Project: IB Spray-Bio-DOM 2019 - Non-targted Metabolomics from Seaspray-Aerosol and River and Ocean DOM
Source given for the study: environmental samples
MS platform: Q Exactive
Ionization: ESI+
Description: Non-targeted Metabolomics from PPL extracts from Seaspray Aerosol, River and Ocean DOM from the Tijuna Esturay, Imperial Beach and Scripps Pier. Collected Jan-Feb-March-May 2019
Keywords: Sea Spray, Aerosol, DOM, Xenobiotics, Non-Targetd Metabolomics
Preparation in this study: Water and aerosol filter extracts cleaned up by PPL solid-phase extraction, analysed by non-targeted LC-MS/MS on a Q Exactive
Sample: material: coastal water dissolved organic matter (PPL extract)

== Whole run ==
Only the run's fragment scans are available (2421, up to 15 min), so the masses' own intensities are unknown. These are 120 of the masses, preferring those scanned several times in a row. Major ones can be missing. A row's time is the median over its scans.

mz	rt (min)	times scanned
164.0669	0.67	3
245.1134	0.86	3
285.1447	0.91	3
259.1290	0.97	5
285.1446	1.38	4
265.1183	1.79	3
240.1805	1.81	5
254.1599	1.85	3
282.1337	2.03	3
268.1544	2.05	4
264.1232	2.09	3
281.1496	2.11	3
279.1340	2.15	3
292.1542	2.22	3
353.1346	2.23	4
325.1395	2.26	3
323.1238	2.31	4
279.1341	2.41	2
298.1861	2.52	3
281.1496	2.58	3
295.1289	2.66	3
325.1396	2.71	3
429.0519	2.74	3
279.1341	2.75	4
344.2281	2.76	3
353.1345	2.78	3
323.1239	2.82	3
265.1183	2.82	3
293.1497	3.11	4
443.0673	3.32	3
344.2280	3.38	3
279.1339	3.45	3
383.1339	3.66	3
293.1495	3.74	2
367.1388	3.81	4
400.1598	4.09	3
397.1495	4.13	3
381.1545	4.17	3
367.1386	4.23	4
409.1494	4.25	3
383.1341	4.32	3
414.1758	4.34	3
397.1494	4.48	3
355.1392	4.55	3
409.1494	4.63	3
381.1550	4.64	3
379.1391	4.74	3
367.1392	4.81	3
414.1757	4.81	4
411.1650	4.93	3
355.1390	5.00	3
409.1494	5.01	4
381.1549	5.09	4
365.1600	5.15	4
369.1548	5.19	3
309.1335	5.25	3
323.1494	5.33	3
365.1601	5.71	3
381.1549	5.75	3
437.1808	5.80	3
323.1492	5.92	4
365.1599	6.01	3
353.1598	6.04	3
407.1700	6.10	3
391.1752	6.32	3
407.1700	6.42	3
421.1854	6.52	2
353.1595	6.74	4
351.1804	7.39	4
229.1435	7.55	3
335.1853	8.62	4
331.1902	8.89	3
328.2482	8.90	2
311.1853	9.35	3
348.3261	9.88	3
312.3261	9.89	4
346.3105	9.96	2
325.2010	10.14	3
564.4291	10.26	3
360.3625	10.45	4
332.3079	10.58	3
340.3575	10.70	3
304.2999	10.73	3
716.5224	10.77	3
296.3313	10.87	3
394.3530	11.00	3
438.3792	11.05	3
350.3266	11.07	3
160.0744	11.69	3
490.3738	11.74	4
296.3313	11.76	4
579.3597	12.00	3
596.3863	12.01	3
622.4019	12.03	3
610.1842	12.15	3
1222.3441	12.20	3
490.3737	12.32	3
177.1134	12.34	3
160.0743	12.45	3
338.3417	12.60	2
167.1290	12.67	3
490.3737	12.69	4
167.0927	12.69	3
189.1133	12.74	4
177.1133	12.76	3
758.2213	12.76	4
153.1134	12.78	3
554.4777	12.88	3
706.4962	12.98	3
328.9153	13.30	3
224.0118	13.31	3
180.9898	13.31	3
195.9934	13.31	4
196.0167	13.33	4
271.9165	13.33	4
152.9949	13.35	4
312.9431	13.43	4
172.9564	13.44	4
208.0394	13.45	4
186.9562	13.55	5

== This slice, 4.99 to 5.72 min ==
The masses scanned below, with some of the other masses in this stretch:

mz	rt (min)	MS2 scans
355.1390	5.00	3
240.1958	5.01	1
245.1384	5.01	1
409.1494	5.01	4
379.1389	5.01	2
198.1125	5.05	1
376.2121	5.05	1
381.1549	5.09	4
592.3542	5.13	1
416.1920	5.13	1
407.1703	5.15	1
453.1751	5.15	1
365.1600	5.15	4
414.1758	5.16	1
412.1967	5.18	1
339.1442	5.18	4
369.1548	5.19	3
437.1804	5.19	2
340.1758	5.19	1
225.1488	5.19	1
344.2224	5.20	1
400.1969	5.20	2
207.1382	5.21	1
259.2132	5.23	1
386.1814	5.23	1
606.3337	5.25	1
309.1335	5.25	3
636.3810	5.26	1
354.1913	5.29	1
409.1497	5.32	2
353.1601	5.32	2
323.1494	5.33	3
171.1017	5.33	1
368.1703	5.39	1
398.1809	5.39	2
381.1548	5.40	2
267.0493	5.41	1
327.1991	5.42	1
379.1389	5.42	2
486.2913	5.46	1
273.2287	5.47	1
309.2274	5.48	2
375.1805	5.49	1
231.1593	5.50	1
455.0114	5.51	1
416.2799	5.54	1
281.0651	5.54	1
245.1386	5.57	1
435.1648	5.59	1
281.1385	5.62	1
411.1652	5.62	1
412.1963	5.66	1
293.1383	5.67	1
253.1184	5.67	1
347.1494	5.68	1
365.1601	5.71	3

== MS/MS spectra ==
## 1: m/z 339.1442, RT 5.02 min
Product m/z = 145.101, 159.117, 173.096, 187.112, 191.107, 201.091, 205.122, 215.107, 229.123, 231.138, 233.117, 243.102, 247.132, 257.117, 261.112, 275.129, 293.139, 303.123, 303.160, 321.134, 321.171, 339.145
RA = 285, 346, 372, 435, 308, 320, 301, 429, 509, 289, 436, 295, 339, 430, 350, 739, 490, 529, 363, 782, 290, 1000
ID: Assigned ions: 321.134 C17H21O6+, 275.129 C16H19O4+. Likely formula C17H22O7 ([M+H]+, ion C17H23O7+). Confidence 0.96.

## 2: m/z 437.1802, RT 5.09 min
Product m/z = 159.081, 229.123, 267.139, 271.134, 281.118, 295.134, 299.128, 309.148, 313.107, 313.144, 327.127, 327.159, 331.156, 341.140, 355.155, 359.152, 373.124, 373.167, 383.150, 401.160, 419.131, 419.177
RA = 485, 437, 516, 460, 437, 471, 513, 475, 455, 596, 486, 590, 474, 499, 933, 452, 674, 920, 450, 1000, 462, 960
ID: Fragments: 401.160 C22H25O7+, 355.155 C21H23O5+, 327.159 C20H23O4+, 313.144 C19H21O4+. Likely formula C22H28O9 ([M+H]+, ion C22H29O9+). Confidence 0.86.

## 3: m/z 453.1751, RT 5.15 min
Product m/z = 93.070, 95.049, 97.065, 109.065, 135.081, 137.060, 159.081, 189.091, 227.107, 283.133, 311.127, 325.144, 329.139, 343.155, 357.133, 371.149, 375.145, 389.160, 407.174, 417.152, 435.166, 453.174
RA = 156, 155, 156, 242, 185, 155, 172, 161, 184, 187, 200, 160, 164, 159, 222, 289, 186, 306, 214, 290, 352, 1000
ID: Fragment formulas: 435.166 C22H27O9+, 389.160 C21H25O7+. Likely formula C22H28O10 ([M+H]+, ion C22H29O10+). Confidence 0.89.

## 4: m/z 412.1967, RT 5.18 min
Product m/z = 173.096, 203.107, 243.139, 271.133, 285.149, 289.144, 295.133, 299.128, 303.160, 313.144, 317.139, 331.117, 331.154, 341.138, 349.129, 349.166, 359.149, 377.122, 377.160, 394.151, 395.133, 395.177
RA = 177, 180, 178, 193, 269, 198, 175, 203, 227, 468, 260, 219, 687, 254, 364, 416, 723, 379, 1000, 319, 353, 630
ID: Peaks explained: 377.160 C20H25O7+, 359.149 C20H23O6+, 331.154 C19H23O5+, 313.144 C19H21O4+. Likely formula C20H26O8 ([M+NH4]+, ion C20H30NO8+). Confidence 0.92.

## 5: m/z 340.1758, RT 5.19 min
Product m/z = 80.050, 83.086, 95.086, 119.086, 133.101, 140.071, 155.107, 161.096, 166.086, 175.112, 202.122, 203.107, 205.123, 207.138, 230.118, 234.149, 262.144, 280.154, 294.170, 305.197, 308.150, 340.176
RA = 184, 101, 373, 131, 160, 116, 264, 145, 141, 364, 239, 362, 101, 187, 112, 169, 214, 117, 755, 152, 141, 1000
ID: Assigned ions: 294.170 C16H24NO4+, 203.107 C13H15O2+, 202.122 C13H16NO+, 175.112 C12H15O+, 155.107 C9H15O2+, 95.086 C7H11+. Ion formula C17H26NO6+; adduct and structure open. Confidence 1.00.

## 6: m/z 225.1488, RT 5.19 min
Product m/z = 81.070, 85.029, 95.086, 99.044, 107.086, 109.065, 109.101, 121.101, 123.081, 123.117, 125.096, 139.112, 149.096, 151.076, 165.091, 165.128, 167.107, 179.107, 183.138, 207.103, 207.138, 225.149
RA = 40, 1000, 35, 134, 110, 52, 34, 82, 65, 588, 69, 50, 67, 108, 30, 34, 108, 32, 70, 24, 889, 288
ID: Fragments: 207.138 C13H19O2+, 123.117 C9H15+, 99.044 C5H7O2+, 85.029 C4H5O2+. Likely formula C13H20O3 ([M+H]+, ion C13H21O3+). Confidence 0.96.

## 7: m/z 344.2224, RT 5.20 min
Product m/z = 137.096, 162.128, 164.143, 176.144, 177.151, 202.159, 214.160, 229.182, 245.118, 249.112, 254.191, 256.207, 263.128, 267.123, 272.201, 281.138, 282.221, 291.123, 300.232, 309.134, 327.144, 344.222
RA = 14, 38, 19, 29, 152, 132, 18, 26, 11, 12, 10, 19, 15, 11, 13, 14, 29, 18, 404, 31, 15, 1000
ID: Peaks explained: 300.232 C20H30NO+, 202.159 C14H20N+, 176.144 C12H18N+, 162.128 C11H16N+. Ion formula C21H30NO3+; adduct and structure open. Confidence 0.94.

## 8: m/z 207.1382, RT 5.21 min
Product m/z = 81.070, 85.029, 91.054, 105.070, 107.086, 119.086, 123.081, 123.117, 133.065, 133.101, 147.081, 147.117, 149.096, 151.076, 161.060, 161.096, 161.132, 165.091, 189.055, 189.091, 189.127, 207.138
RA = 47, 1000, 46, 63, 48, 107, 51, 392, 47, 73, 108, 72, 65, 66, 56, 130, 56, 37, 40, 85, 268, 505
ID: Elutes with scan 6, and together they fit one molecule, C13H20O3, as [M+H]+ there and [M+H-H2O]+ here. The ion is then C13H19O2+.

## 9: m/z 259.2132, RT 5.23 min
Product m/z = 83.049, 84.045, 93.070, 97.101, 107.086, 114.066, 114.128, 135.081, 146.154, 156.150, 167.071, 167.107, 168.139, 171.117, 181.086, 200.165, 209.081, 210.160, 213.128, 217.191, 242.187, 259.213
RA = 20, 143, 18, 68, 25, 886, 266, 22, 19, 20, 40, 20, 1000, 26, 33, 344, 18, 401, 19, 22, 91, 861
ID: Fragments: 210.160 C11H20N3O+, 168.139 C10H18NO+, 114.066 C4H8N3O+. Likely formula C12H26N4O2 ([M+H]+, ion C12H27N4O2+). Confidence 0.85. Class: Carboxylic acids and derivatives.

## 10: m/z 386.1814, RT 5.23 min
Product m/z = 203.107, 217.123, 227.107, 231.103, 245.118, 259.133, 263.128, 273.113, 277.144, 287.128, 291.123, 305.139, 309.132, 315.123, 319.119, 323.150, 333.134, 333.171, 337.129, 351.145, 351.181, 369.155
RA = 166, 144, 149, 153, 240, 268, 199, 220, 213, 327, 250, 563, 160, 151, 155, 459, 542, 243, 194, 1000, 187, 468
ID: Assigned ions: 369.155 C18H25O8+, 351.145 C18H23O7+, 333.134 C18H21O6+, 305.139 C17H21O5+. Likely formula C18H24O8 ([M+NH4]+, ion C18H28NO8+). Confidence 0.98.

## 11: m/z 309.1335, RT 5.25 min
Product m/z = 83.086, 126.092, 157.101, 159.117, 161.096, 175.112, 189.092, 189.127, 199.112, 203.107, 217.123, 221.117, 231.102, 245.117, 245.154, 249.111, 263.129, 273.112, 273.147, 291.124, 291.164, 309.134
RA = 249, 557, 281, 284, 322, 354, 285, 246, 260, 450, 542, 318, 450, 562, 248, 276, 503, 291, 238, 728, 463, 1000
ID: Assigned product ions: 291.124 C16H19O5+, 263.129 C15H19O4+, 245.117 C15H17O3+, 231.102 C14H15O3+, 217.123 C14H17O2+, 203.107 C13H15O2+. Likely formula C16H20O6 ([M+H]+, ion C16H21O6+). Confidence 0.93.

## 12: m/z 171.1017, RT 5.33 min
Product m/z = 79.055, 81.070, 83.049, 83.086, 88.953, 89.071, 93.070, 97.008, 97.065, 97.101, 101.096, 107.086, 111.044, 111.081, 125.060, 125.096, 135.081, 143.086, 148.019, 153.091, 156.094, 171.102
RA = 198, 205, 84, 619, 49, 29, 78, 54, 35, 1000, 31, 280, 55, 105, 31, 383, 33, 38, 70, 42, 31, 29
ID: Assigned product ions: 97.101 C7H13+, 83.086 C6H11+. Ion formula C9H15O3+; adduct and structure open. Confidence 1.00.

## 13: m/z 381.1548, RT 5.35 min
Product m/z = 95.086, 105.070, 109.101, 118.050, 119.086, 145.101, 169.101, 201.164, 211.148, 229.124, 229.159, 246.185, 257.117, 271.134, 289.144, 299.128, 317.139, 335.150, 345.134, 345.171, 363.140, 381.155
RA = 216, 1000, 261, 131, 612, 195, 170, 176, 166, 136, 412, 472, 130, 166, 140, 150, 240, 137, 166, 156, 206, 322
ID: Peaks explained: 229.159 C16H21O+, 119.086 C9H11+, 105.070 C8H9+. Likely formula C19H24O8 ([M+H]+, ion C19H25O8+). Confidence 0.92.

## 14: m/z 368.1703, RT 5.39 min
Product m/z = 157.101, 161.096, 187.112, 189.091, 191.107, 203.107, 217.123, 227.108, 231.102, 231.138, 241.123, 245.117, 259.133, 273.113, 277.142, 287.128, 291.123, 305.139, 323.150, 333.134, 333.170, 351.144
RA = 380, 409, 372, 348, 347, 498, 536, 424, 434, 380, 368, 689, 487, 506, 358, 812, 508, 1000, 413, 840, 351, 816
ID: Fragment formulas: 333.134 C18H21O6+, 305.139 C17H21O5+. Likely formula C18H22O7 ([M+NH4]+, ion C18H26NO7+). Confidence 0.98.

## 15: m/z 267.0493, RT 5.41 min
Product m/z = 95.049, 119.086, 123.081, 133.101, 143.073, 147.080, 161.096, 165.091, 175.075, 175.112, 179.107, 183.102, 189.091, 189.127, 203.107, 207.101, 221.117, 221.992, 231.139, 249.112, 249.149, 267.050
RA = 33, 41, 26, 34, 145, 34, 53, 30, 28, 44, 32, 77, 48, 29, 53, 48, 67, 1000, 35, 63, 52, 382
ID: Assigned ions: 221.992 C10H9BrN+, 119.086 C9H11+. Likely formula C12H15BrN2 ([M+H]+, ion C12H16BrN2+). Confidence 0.97. Class: Indoles and derivatives.

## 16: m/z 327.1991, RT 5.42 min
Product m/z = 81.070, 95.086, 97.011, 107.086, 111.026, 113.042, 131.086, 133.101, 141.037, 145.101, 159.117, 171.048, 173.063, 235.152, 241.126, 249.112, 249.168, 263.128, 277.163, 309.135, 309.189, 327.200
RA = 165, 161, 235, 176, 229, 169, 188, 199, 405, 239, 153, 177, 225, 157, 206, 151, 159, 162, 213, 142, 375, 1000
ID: Assigned ions: 309.189 C18H29O2S+, 141.037 C7H9OS+. Ion formula C18H31O3S+; adduct and structure open. Confidence 0.95.

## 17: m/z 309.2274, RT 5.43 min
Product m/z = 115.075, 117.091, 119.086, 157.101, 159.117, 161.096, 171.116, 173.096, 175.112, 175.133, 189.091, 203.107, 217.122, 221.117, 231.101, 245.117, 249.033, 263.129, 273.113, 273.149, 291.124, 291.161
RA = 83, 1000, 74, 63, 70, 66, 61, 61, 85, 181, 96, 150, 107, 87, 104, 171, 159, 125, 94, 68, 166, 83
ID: Assigned product ions: 175.133 C9H19O3+, 161.096 C11H13O+, 159.117 C12H15+, 119.086 C9H11+, 117.091 C6H13O2+, 115.075 C6H11O2+. Likely formula C15H32O6 ([M+H]+, ion C15H33O6+). Confidence 0.99.

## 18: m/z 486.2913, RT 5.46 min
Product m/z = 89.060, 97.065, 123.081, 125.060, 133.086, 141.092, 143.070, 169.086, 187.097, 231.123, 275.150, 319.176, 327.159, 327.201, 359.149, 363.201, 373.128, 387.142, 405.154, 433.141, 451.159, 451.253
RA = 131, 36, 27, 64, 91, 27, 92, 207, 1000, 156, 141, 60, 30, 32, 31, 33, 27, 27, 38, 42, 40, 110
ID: Assigned ions: 231.123 C11H19O5+, 187.097 C9H15O4+, 169.086 C9H13O3+. Likely formula C21H40O11 ([M+NH4]+, ion C21H44NO11+). Confidence 0.92.
Chance of each structure for C21H40O11 [M+NH4]+:
- O=C(O)CCCCCC(=O)OCCOCCOCCOCCOCCOCCOCCO (in silico) 0.16
- not listed 0.84

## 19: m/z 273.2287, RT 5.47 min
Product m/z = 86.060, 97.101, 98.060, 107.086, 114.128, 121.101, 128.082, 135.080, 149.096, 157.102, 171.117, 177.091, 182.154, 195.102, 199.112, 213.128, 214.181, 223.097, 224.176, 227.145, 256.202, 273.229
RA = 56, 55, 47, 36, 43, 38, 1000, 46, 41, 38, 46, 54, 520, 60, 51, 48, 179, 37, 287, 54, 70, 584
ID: Assigned ions: 224.176 C12H22N3O+, 182.154 C11H20NO+, 128.082 C5H10N3O+. Likely formula C13H28N4O2 ([M+H]+, ion C13H29N4O2+). Confidence 0.92.
Chance of each structure for C13H28N4O2 [M+H]+:
- 3-carbamimidamido-N-(2-methoxyheptyl)-2-methylpropanamide, CCCCCC(CNC(=O)C(C)CNC(=N)N)OC 0.21
- CCCCCC(CNC(=O)C(C)CNC=NN)OC 0.17
- not listed 0.62

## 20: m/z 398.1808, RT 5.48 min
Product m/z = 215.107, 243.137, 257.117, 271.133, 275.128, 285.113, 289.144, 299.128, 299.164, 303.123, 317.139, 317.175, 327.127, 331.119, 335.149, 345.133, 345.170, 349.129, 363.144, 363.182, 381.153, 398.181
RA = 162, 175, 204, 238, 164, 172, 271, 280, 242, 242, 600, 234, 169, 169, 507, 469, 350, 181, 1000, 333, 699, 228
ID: Elutes with scan 13, and together they fit one molecule, C19H24O8, as [M+H]+ there and [M+NH4]+ here. The ion is then C19H28NO8+.

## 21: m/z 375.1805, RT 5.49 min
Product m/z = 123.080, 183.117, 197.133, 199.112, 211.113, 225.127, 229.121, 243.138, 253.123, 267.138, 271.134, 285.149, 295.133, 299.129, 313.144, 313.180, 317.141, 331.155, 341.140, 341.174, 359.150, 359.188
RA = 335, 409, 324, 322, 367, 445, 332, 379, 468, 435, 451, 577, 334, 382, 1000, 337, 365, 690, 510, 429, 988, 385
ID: Fragments: 359.150 C20H23O6+, 313.144 C19H21O4+. Ion formula C21H27O6+; adduct and structure open. Confidence 0.96.

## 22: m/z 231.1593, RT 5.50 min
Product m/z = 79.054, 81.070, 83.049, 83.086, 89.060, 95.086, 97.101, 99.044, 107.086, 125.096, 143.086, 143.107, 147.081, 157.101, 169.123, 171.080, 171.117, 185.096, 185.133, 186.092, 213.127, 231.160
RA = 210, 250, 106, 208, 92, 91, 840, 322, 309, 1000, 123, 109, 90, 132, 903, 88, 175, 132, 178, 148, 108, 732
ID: Assigned product ions: 169.123 C10H17O2+, 125.096 C8H13O+, 99.044 C5H7O2+, 97.101 C7H13+. Ion formula C12H23O4+; adduct and structure open. Confidence 1.00.

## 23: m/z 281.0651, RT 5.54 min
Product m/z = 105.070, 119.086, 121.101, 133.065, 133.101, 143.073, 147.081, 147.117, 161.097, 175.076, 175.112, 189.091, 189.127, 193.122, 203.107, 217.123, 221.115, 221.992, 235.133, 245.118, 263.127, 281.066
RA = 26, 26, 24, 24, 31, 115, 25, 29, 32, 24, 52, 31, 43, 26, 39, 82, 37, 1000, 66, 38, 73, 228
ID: Ion formula C13H18BrN2+; adduct and structure open. Confidence 0.99.
Chance of each structure for C13H18BrN2 [M]+:
- 2-(5-bromo-1H-indol-3-yl)ethyl-trimethylazanium, C[N+](C)(C)CCc1c[nH]c2ccc(Br)cc12 0.07
- C[N+](C)(C)CCc1c[nH]c2cc(Br)ccc12 (in silico) 0.06
- not listed 0.87

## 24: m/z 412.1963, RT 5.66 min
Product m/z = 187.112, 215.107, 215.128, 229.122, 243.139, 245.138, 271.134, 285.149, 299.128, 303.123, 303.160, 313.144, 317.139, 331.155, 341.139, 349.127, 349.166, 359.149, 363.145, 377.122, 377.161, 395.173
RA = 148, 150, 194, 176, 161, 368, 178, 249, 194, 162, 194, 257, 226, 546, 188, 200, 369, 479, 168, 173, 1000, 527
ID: Likely formula C20H26O8 ([M+NH4]+, ion C20H30NO8+). This scan alone may not settle the call. Confidence 0.82.

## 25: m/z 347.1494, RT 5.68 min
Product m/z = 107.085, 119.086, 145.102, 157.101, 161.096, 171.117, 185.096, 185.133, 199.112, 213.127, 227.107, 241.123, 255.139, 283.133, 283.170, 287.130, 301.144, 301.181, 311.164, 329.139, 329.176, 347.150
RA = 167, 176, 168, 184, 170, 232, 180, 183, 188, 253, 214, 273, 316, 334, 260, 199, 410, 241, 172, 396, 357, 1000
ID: Assigned ions: 329.139 C19H21O5+, 301.144 C18H21O4+. Ion formula C19H23O6+; adduct and structure open. Confidence 1.00.

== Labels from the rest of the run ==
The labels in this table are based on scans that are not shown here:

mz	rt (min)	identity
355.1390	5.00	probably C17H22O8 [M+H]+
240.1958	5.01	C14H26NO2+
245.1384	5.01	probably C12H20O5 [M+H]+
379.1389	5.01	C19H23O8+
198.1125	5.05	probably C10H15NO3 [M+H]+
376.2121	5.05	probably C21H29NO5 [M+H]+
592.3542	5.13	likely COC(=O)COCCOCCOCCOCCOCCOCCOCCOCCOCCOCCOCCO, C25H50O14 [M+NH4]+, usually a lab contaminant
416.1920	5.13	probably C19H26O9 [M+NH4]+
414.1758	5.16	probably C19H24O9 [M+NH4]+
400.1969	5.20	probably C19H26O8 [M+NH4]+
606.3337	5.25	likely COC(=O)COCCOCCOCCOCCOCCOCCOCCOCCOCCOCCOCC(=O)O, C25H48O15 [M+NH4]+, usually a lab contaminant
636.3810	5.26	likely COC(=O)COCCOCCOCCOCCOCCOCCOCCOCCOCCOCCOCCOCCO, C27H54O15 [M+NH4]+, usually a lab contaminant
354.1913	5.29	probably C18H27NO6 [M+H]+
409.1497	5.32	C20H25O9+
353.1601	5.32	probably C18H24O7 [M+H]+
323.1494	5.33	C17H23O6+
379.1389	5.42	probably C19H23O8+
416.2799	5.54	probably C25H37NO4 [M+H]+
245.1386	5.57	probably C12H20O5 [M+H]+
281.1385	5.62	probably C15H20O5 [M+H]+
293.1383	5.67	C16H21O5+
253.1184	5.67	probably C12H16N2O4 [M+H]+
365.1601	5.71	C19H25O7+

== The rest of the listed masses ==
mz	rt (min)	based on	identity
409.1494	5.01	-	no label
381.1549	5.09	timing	probably [M+H-H2O]+ of the molecule that gives 416.1920 (C19H26O9)
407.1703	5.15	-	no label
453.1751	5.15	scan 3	probably C22H28O10 [M+H]+
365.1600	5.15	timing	probably [M+H-H2O]+ of the molecule that gives 400.1969 (C19H26O8)
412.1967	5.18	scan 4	probably C20H26O8 [M+NH4]+
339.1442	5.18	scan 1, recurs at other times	probably C17H22O7 [M+H]+ (perhaps background, or a peak's tail)
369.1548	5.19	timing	probably [M+H]+ of the molecule that gives 386.1814 (C18H24O8)
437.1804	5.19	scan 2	probably C22H28O9 [M+H]+
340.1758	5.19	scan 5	C17H26NO6+
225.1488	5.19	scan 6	probably C13H20O3 [M+H]+
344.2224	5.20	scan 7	C21H30NO3+
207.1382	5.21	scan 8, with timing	probably [M+H-H2O]+ of the molecule that gives 225.1488 (C13H20O3)
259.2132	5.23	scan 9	probably C12H26N4O2 [M+H]+
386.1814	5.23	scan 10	probably C18H24O8 [M+NH4]+
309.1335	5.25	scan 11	probably C16H20O6 [M+H]+
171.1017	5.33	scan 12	C9H15O3+
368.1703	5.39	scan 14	probably C18H22O7 [M+NH4]+
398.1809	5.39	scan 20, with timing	probably [M+NH4]+ of the molecule that gives 381.1548 (C19H24O8)
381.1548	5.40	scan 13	probably C19H24O8 [M+H]+
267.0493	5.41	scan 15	probably C12H15BrN2 [M+H]+
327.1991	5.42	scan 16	C18H31O3S+
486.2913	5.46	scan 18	probably C21H40O11 [M+NH4]+
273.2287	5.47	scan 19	probably C13H28N4O2 [M+H]+
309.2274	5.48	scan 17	probably C15H32O6 [M+H]+
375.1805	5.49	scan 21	C21H27O6+
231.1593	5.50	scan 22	C12H23O4+
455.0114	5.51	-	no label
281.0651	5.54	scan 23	C13H18BrN2+
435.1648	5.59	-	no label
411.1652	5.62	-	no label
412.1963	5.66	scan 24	probably C20H26O8 [M+NH4]+
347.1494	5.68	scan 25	C19H23O6+

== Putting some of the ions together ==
- At 5.13 min, 2 masses probably come from one molecule, C19H26O9: 416.1920 [M+NH4]+ and 381.1549 [M+H-H2O]+.
- At 5.19 min, 2 masses probably come from one molecule, C13H20O3: 225.1488 [M+H]+ and 207.1382 [M+H-H2O]+.
- At 5.20 min, 2 masses probably come from one molecule, C19H26O8: 400.1969 [M+NH4]+ and 365.1600 [M+H-H2O]+.
- At 5.23 min, 2 masses probably come from one molecule, C18H24O8: 386.1814 [M+NH4]+ and 369.1548 [M+H]+.
- At 5.40 min, 2 masses probably come from one molecule, C19H24O8: 381.1548 [M+H]+ and 398.1809 [M+NH4]+.